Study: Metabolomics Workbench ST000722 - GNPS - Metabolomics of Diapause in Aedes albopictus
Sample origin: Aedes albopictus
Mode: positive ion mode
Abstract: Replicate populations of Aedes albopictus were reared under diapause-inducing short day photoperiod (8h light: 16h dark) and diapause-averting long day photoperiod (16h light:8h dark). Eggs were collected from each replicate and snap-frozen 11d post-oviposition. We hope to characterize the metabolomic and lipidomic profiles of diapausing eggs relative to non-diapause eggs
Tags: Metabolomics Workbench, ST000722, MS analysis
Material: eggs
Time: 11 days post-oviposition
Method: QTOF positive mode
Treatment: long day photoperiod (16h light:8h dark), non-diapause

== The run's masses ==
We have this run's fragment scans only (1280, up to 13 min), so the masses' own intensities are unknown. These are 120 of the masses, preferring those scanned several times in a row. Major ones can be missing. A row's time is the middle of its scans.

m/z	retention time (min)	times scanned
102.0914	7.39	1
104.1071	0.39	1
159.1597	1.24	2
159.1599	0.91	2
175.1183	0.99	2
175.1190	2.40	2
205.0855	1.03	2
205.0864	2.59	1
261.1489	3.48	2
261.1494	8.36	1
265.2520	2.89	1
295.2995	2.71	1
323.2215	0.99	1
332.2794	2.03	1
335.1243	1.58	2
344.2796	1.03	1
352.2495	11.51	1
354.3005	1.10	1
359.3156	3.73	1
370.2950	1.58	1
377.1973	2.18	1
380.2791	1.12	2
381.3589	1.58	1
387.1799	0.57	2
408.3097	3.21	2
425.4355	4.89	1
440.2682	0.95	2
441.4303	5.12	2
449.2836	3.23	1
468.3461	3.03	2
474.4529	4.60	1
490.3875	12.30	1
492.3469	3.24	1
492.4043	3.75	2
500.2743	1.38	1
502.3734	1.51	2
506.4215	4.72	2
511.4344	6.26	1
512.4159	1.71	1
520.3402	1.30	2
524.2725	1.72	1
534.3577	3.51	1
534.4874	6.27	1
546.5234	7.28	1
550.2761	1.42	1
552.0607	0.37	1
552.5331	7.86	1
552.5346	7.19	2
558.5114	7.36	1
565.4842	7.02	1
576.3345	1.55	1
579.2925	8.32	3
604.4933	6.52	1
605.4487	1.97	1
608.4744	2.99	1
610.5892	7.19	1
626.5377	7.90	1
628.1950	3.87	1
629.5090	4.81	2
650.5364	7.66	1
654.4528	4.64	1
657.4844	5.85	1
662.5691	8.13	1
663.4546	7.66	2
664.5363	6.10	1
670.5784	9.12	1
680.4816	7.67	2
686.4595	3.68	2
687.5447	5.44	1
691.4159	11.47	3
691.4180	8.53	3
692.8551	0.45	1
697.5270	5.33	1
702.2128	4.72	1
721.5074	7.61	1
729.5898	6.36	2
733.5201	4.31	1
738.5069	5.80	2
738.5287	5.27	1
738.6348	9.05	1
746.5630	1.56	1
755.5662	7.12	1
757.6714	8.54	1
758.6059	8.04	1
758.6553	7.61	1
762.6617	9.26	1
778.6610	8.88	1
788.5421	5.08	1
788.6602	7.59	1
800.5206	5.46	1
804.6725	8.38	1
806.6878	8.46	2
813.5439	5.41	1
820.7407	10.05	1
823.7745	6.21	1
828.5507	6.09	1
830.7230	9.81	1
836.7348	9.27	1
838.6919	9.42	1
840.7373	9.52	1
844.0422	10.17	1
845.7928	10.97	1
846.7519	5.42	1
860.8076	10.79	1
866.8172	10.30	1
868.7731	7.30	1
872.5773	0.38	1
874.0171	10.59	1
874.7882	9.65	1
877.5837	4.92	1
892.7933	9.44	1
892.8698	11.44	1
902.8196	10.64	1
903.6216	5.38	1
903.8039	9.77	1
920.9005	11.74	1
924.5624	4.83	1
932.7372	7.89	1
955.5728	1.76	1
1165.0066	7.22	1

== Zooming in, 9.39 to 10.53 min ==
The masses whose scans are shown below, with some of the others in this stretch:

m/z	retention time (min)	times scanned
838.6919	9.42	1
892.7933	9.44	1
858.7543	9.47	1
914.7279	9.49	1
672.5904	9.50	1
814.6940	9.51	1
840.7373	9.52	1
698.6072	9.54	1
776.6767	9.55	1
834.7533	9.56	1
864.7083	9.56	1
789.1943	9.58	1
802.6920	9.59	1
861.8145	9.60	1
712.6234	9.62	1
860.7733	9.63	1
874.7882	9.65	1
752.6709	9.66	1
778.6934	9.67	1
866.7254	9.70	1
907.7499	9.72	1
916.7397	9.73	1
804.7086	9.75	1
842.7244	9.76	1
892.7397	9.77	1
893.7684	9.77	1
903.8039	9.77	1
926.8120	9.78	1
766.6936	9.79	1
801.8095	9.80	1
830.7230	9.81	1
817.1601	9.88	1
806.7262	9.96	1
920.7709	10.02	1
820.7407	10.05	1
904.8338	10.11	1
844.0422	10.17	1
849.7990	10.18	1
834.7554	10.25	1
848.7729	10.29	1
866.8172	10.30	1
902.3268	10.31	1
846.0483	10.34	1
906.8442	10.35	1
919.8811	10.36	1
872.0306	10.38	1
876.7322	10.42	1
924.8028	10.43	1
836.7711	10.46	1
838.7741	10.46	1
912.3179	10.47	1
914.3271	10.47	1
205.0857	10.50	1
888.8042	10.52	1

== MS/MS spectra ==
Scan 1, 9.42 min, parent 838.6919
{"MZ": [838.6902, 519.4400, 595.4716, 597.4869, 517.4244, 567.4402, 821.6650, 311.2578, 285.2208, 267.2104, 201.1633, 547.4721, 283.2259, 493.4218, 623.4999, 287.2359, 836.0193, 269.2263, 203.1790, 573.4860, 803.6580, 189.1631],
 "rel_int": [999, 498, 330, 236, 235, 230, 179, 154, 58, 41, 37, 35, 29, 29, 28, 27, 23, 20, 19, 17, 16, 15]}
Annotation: triacylglycerol; TG 50:7; C53H88O6; [M+NH4]+. Sum composition; the individual chains are not resolved.
Fragment ions:
- 201.1633 C15H21+
- 267.2104 C20H27+
- 269.2263 C20H29+
- 283.2259 C17H31O3+
- 285.2208 C20H29O+
- 287.2359 C20H31O+
- 311.2578 C19H35O3+
- 493.4218 C31H57O4+
- 517.4244 C33H57O4+
- 519.4400 C33H59O4+
- 547.4721 C35H63O4+
- 567.4402 C37H59O4+
- 595.4716 C39H63O4+
- 597.4869 C39H65O4+
- 623.4999 C41H67O4+
- 821.6650 C53H89O6+ (NH3 lost)
- 838.6902 C53H92NO6+ (precursor)

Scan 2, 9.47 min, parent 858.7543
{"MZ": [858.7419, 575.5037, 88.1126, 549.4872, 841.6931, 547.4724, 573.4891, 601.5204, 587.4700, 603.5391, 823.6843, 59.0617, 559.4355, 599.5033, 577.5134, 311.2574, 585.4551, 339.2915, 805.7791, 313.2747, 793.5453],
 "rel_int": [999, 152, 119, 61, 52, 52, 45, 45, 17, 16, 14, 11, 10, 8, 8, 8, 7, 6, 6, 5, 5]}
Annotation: Ion formula C54H100NO6+; adduct and structure open.
Fragment ions:
- 311.2574 C19H35O3+
- 547.4724 C35H63O4+
- 549.4872 C35H65O4+
- 559.4355 C35H59O5+
- 573.4891 C37H65O4+
- 575.5037 C37H67O4+
- 587.4700 C37H63O5+
- 599.5033 C39H67O4+
- 601.5204 C39H69O4+
- 603.5391 C39H71O4+

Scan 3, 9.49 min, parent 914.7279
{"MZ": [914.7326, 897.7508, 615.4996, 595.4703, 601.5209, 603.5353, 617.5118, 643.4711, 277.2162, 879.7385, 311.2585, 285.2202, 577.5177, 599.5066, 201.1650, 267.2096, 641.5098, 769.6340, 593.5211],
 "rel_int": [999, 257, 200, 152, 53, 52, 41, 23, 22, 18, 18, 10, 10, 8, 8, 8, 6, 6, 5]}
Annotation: [M+NH4]+ of TG 56:11, C59H92O6 (rule-based lipid annotation). Sum composition; the individual chains are not resolved.
Fragment ions:
- 277.2162 C18H29O2+
- 311.2585 C19H35O3+
- 595.4703 C39H63O4+
- 601.5209 C39H69O4+
- 603.5353 C39H71O4+
- 615.4996 C39H67O5+
- 617.5118 C39H69O5+
- 643.4711 C43H63O4+
- 914.7326 C59H96NO6+ (precursor)

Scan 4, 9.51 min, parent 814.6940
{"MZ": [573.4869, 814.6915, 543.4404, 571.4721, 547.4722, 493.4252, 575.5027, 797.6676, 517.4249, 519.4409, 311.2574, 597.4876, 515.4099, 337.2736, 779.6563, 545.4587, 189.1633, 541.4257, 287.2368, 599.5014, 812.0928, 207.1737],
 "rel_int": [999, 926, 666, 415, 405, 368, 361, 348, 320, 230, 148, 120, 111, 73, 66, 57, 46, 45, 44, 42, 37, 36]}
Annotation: triacylglycerol; TG 48:5; C51H88O6; [M+NH4]+. Only the total of carbons and double bonds is known.
Fragment ions:
- 189.1633 C14H21+
- 287.2368 C20H31O+
- 311.2574 C19H35O3+
- 337.2736 C21H37O3+
- 493.4252 C31H57O4+
- 515.4099 C33H55O4+
- 517.4249 C33H57O4+
- 519.4409 C33H59O4+
- 541.4257 C35H57O4+
- 543.4404 C35H59O4+
- 545.4587 C35H61O4+
- 547.4722 C35H63O4+
- 571.4721 C37H63O4+
- 573.4869 C37H65O4+
- 575.5027 C37H67O4+
- 597.4876 C39H65O4+
- 599.5014 C39H67O4+
- 779.6563 C51H87O5+ (H2O + NH3 lost)
- 797.6676 C51H89O6+ (NH3 lost)
- 814.6915 C51H92NO6+ (precursor)

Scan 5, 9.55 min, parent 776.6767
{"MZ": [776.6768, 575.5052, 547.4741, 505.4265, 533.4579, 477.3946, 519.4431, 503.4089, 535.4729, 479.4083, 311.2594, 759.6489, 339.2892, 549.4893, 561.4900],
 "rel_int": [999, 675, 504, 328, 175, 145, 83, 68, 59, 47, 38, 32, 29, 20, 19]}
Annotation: [M+NH4]+ of TG 45:3, C48H86O6 (rule-based lipid annotation). Only the total of carbons and double bonds is known.
Fragment ions:
- 311.2594 C19H35O3+
- 339.2892 C21H39O3+
- 477.3946 C30H53O4+
- 479.4083 C30H55O4+
- 503.4089 C32H55O4+
- 505.4265 C32H57O4+
- 519.4431 C33H59O4+
- 533.4579 C34H61O4+
- 535.4729 C34H63O4+
- 547.4741 C35H63O4+
- 575.5052 C37H67O4+
- 759.6489 C48H87O6+ (NH3 lost)
- 776.6768 C48H90NO6+ (precursor)

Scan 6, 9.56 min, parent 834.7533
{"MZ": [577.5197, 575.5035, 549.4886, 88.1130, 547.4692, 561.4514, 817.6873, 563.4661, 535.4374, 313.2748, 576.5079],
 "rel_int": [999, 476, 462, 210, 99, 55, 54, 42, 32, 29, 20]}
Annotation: Ion formula C52H100NO6+; adduct and structure open.
Fragment ions:
- 547.4692 C35H63O4+
- 549.4886 C35H65O4+
- 563.4661 C35H63O5+
- 575.5035 C37H67O4+
- 577.5197 C37H69O4+

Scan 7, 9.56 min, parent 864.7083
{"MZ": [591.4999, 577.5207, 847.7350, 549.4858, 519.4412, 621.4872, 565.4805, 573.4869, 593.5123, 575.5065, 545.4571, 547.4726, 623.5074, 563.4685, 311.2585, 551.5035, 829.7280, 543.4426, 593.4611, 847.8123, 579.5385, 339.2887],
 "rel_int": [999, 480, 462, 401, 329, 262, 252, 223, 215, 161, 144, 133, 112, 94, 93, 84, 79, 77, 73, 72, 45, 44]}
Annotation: [M+NH4]+ of TG 52:8, C55H90O6 (rule-based lipid annotation). Sum composition; the individual chains are not resolved.
Fragment ions:
- 311.2585 C19H35O3+
- 339.2887 C21H39O3+
- 519.4412 C33H59O4+
- 543.4426 C35H59O4+
- 545.4571 C35H61O4+
- 547.4726 C35H63O4+
- 549.4858 C35H65O4+
- 551.5035 C35H67O4+
- 563.4685 C35H63O5+
- 565.4805 C35H65O5+
- 573.4869 C37H65O4+
- 577.5207 C37H69O4+
- 591.4999 C37H67O5+
- 593.5123 C37H69O5+
- 621.4872 C41H65O4+
- 623.5074 C41H67O4+

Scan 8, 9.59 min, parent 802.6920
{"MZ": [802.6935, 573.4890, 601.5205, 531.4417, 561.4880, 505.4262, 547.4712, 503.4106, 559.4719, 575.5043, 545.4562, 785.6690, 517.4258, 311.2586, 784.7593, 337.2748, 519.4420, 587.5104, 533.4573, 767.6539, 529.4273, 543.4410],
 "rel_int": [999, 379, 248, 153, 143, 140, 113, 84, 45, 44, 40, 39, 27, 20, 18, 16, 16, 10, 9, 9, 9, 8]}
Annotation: triacylglycerol; TG 47:4; C50H88O6; [M+NH4]+.
Fragment ions:
- 311.2586 C19H35O3+
- 337.2748 C21H37O3+
- 503.4106 C32H55O4+
- 505.4262 C32H57O4+
- 517.4258 C33H57O4+
- 519.4420 C33H59O4+
- 531.4417 C34H59O4+
- 545.4562 C35H61O4+
- 547.4712 C35H63O4+
- 559.4719 C36H63O4+
- 561.4880 C36H65O4+
- 573.4890 C37H65O4+
- 575.5043 C37H67O4+
- 601.5205 C39H69O4+
- 785.6690 C50H89O6+ (NH3 lost)
- 802.6935 C50H92NO6+ (precursor)

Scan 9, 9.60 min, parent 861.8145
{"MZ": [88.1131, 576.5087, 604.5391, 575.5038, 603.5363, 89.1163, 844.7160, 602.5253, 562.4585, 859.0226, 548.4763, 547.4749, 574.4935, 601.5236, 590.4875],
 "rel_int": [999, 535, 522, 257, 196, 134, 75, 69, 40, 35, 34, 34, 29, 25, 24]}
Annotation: Best ion formula, uncertain: C55H106NO5+. The selected precursor is its M+1 isotope peak.

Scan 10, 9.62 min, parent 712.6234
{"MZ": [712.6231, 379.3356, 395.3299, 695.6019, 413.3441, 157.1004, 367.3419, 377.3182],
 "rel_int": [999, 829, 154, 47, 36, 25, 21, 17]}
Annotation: Best ion formula, uncertain: C46H82NO4+.
Fragment ions:
- 379.3356 C28H43+
- 395.3299 C28H43O+
- 413.3441 C28H45O2+
- 695.6019 C46H79O4+ (NH3 lost)
- 712.6231 C46H82NO4+ (precursor)

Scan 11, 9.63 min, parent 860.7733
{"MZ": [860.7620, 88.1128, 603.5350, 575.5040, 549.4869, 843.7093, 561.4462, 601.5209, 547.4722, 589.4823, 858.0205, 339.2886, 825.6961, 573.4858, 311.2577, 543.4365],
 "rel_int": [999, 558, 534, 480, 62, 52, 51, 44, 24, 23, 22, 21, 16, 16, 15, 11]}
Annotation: Ion formula C54H102NO6+; adduct and structure open. Class: Glycerolipids.
Fragment ions:
- 547.4722 C35H63O4+
- 549.4869 C35H65O4+
- 575.5040 C37H67O4+
- 589.4823 C37H65O5+
- 601.5209 C39H69O4+
- 603.5350 C39H71O4+
- 860.7620 C54H102NO6+ (precursor)

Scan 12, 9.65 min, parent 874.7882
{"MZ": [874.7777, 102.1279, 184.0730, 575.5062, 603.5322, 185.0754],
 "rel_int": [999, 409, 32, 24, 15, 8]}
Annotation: Ion formula C55H104NO6+; adduct and structure open.
Fragment ions:
- 575.5062 C37H67O4+
- 874.7777 C55H104NO6+ (precursor)

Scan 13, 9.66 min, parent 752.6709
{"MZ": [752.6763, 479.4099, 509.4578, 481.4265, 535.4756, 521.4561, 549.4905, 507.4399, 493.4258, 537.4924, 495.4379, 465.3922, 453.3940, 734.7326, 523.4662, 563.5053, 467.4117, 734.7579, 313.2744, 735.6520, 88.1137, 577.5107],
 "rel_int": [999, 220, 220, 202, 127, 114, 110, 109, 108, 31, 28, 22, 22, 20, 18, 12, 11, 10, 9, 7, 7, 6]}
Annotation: Ion C46H90NO6+, likely [M+NH4]+ of C46H86O6; structure open. Class: Glycerolipids.
Fragment ions:
- 453.3940 C28H53O4+
- 465.3922 C29H53O4+
- 467.4117 C29H55O4+
- 479.4099 C30H55O4+
- 481.4265 C30H57O4+
- 493.4258 C31H57O4+
- 495.4379 C31H59O4+
- 507.4399 C32H59O4+
- 509.4578 C32H61O4+
- 521.4561 C33H61O4+
- 535.4756 C34H63O4+
- 549.4905 C35H65O4+
- 563.5053 C36H67O4+ (C10H23NO2 lost)
- 752.6763 C46H90NO6+ (precursor)

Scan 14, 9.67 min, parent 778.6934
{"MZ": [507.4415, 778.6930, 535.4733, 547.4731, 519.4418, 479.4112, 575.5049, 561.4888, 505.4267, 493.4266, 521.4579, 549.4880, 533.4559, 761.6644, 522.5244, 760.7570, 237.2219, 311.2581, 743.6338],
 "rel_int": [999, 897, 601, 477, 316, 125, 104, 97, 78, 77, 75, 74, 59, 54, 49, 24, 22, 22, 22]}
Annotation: triacylglycerol; TG 45:2; C48H88O6; [M+NH4]+. Sum composition; the individual chains are not resolved.
Fragment ions:
- 479.4112 C30H55O4+
- 493.4266 C31H57O4+
- 505.4267 C32H57O4+
- 507.4415 C32H59O4+
- 519.4418 C33H59O4+
- 521.4579 C33H61O4+
- 522.5244 C34H68NO2+
- 533.4559 C34H61O4+
- 535.4733 C34H63O4+
- 547.4731 C35H63O4+
- 549.4880 C35H65O4+
- 561.4888 C36H65O4+
- 575.5049 C37H67O4+
- 761.6644 C48H89O6+ (NH3 lost)
- 778.6930 C48H92NO6+ (precursor)

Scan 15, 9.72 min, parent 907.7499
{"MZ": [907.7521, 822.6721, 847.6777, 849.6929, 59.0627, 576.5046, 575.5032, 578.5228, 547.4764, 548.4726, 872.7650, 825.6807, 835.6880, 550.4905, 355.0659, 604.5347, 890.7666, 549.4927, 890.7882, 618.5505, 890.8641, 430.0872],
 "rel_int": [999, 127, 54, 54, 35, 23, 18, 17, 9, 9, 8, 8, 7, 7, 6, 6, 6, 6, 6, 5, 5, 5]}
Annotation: Ion formula C57H99N2O6+; adduct and structure open. This ion alone may not settle the call.
Fragment ions:
- 822.6721 C56H88NO3+
- 835.6880 C53H91N2O5+ (C4H8O lost)
- 847.6777 C55H91O6+ (C2H8N2 lost)
- 849.6929 C55H93O6+ (C2H6N2 lost)
- 907.7521 C57H99N2O6+ (precursor)

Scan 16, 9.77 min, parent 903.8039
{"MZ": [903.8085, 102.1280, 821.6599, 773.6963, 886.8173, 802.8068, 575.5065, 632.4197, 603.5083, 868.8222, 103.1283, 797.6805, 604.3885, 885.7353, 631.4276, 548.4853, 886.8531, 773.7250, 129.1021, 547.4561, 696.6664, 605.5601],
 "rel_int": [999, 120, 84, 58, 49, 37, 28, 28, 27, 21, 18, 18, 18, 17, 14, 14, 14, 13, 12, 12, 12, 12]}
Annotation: Best ion formula, uncertain: C57H107O7+. This ion alone may not settle the call.

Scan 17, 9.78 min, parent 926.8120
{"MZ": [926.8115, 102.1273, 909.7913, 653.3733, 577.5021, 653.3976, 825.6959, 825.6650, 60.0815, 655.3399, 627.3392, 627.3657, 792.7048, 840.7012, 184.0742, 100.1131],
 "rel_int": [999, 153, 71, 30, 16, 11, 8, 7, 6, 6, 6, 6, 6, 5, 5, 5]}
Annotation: Best ion formula, uncertain: C59H108NO6+. This scan alone may not settle the call.
Fragment ions:
- 577.5021 C36H67NO4+•
- 825.6959 C53H93O6+ (C6H15N lost)
- 909.7913 C59H105O6+ (NH3 lost)
- 926.8115 C59H108NO6+ (precursor)

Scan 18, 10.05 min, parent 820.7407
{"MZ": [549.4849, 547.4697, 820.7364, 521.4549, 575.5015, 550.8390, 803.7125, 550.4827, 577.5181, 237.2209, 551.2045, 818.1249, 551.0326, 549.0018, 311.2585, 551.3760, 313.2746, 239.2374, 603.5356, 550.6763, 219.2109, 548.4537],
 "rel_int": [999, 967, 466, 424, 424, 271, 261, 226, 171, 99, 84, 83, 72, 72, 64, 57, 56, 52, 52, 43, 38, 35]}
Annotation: Ion formula C51H98NO6+; adduct and structure open. Class: Glycerolipids.
Fragment ions:
- 237.2209 C16H29O+
- 239.2374 C16H31O+
- 311.2585 C19H35O3+
- 313.2746 C19H37O3+
- 521.4549 C33H61O4+
- 547.4697 C35H63O4+
- 549.4849 C35H65O4+
- 550.4827 C34H64NO4+
- 575.5015 C37H67O4+
- 577.5181 C37H69O4+
- 603.5356 C39H71O4+
- 803.7125 C51H95O6+ (NH3 lost)
- 820.7364 C51H98NO6+ (precursor)

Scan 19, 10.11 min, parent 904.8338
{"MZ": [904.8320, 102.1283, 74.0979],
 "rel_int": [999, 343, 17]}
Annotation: Best ion formula, uncertain: C57H110NO6+.

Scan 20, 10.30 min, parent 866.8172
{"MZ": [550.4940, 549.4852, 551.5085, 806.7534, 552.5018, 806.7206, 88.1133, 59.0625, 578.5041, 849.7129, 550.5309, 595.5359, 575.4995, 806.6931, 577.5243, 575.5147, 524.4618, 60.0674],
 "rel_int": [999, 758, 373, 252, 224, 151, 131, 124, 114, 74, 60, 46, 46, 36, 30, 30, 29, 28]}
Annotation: Best ion formula, uncertain: C54H108NO6+. This scan alone may not settle the call.

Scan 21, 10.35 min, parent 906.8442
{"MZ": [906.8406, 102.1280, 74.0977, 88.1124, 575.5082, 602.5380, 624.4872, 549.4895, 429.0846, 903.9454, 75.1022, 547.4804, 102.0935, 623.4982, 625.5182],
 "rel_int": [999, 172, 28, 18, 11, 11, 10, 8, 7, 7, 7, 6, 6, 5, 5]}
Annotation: Low-mass fragments fit 102.1280 C6H16N+, 88.1124 C5H14N+. No formula scored well. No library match.

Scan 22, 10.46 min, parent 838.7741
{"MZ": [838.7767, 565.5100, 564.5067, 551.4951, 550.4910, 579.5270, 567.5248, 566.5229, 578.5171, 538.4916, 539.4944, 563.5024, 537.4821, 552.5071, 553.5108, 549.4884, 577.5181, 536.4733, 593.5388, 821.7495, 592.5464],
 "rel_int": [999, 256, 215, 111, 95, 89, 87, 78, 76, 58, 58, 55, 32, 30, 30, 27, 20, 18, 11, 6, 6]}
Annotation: Best ion formula, uncertain: C52H102NO6+. The selected precursor is its M+2 isotope peak.

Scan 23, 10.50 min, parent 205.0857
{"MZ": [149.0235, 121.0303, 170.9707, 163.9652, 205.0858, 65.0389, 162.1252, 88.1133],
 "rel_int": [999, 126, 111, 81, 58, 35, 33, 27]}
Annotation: [M+H-H2O]+ of C12H14O4; probably Monobutyl phthalate, CCCCOC(=O)c1ccccc1C(=O)O or a near isomer. Class: Benzene and substituted derivatives.
Structure candidates for C12H14O4 [M+H-H2O]+, most likely first:
- Monobutyl phthalate, CCCCOC(=O)c1ccccc1C(=O)O, p=39%
- other, p=61%
Fragment ions:
- 149.0235 C8H5O3+ (C4H8 lost)
- 205.0858 C12H13O3+ (precursor)

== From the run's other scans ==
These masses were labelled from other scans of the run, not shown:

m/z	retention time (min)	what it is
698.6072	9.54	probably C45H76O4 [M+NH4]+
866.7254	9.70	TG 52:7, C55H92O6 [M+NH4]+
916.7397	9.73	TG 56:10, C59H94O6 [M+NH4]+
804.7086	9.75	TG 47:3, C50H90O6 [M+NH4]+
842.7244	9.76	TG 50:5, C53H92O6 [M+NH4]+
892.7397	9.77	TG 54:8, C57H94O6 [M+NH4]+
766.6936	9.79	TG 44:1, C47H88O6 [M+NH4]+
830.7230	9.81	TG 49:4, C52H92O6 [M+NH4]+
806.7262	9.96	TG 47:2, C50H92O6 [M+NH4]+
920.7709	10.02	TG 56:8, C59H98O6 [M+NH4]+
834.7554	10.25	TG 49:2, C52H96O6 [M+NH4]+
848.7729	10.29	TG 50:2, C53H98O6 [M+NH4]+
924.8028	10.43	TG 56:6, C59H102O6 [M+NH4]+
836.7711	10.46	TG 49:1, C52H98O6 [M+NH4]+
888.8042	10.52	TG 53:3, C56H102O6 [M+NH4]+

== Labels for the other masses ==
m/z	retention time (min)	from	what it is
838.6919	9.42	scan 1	TG 50:7, C53H88O6 [M+NH4]+
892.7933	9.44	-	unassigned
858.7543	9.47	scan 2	C54H100NO6+
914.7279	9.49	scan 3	TG 56:11, C59H92O6 [M+NH4]+
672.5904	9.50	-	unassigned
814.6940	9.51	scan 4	TG 48:5, C51H88O6 [M+NH4]+
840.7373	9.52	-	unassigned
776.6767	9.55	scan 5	TG 45:3, C48H86O6 [M+NH4]+
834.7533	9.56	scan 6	C52H100NO6+
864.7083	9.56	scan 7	TG 52:8, C55H90O6 [M+NH4]+
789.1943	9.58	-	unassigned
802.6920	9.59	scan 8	TG 47:4, C50H88O6 [M+NH4]+
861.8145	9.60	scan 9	perhaps an isotope peak of C55H106NO5+
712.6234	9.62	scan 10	tentatively C46H82NO4+
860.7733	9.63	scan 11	C54H102NO6+
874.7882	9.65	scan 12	C55H104NO6+
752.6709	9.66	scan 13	probably C46H86O6 [M+NH4]+
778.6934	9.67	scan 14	TG 45:2, C48H88O6 [M+NH4]+
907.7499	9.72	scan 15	probably C57H99N2O6+
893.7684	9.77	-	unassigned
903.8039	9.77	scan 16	tentatively C57H107O7+
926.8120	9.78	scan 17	tentatively C59H108NO6+
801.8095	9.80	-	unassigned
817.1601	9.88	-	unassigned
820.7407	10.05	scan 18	C51H98NO6+
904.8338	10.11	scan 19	tentatively C57H110NO6+
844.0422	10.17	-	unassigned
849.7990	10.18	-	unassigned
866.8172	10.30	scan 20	tentatively C54H108NO6+
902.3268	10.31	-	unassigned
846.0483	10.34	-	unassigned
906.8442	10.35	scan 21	unassigned
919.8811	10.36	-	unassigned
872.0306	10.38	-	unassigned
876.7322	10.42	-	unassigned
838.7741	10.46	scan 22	perhaps an isotope peak of C52H102NO6+
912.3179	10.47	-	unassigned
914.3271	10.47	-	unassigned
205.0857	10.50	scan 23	likely Monobutyl phthalate or an isomer, C12H14O4 [M+H-H2O]+, usually a lab contaminant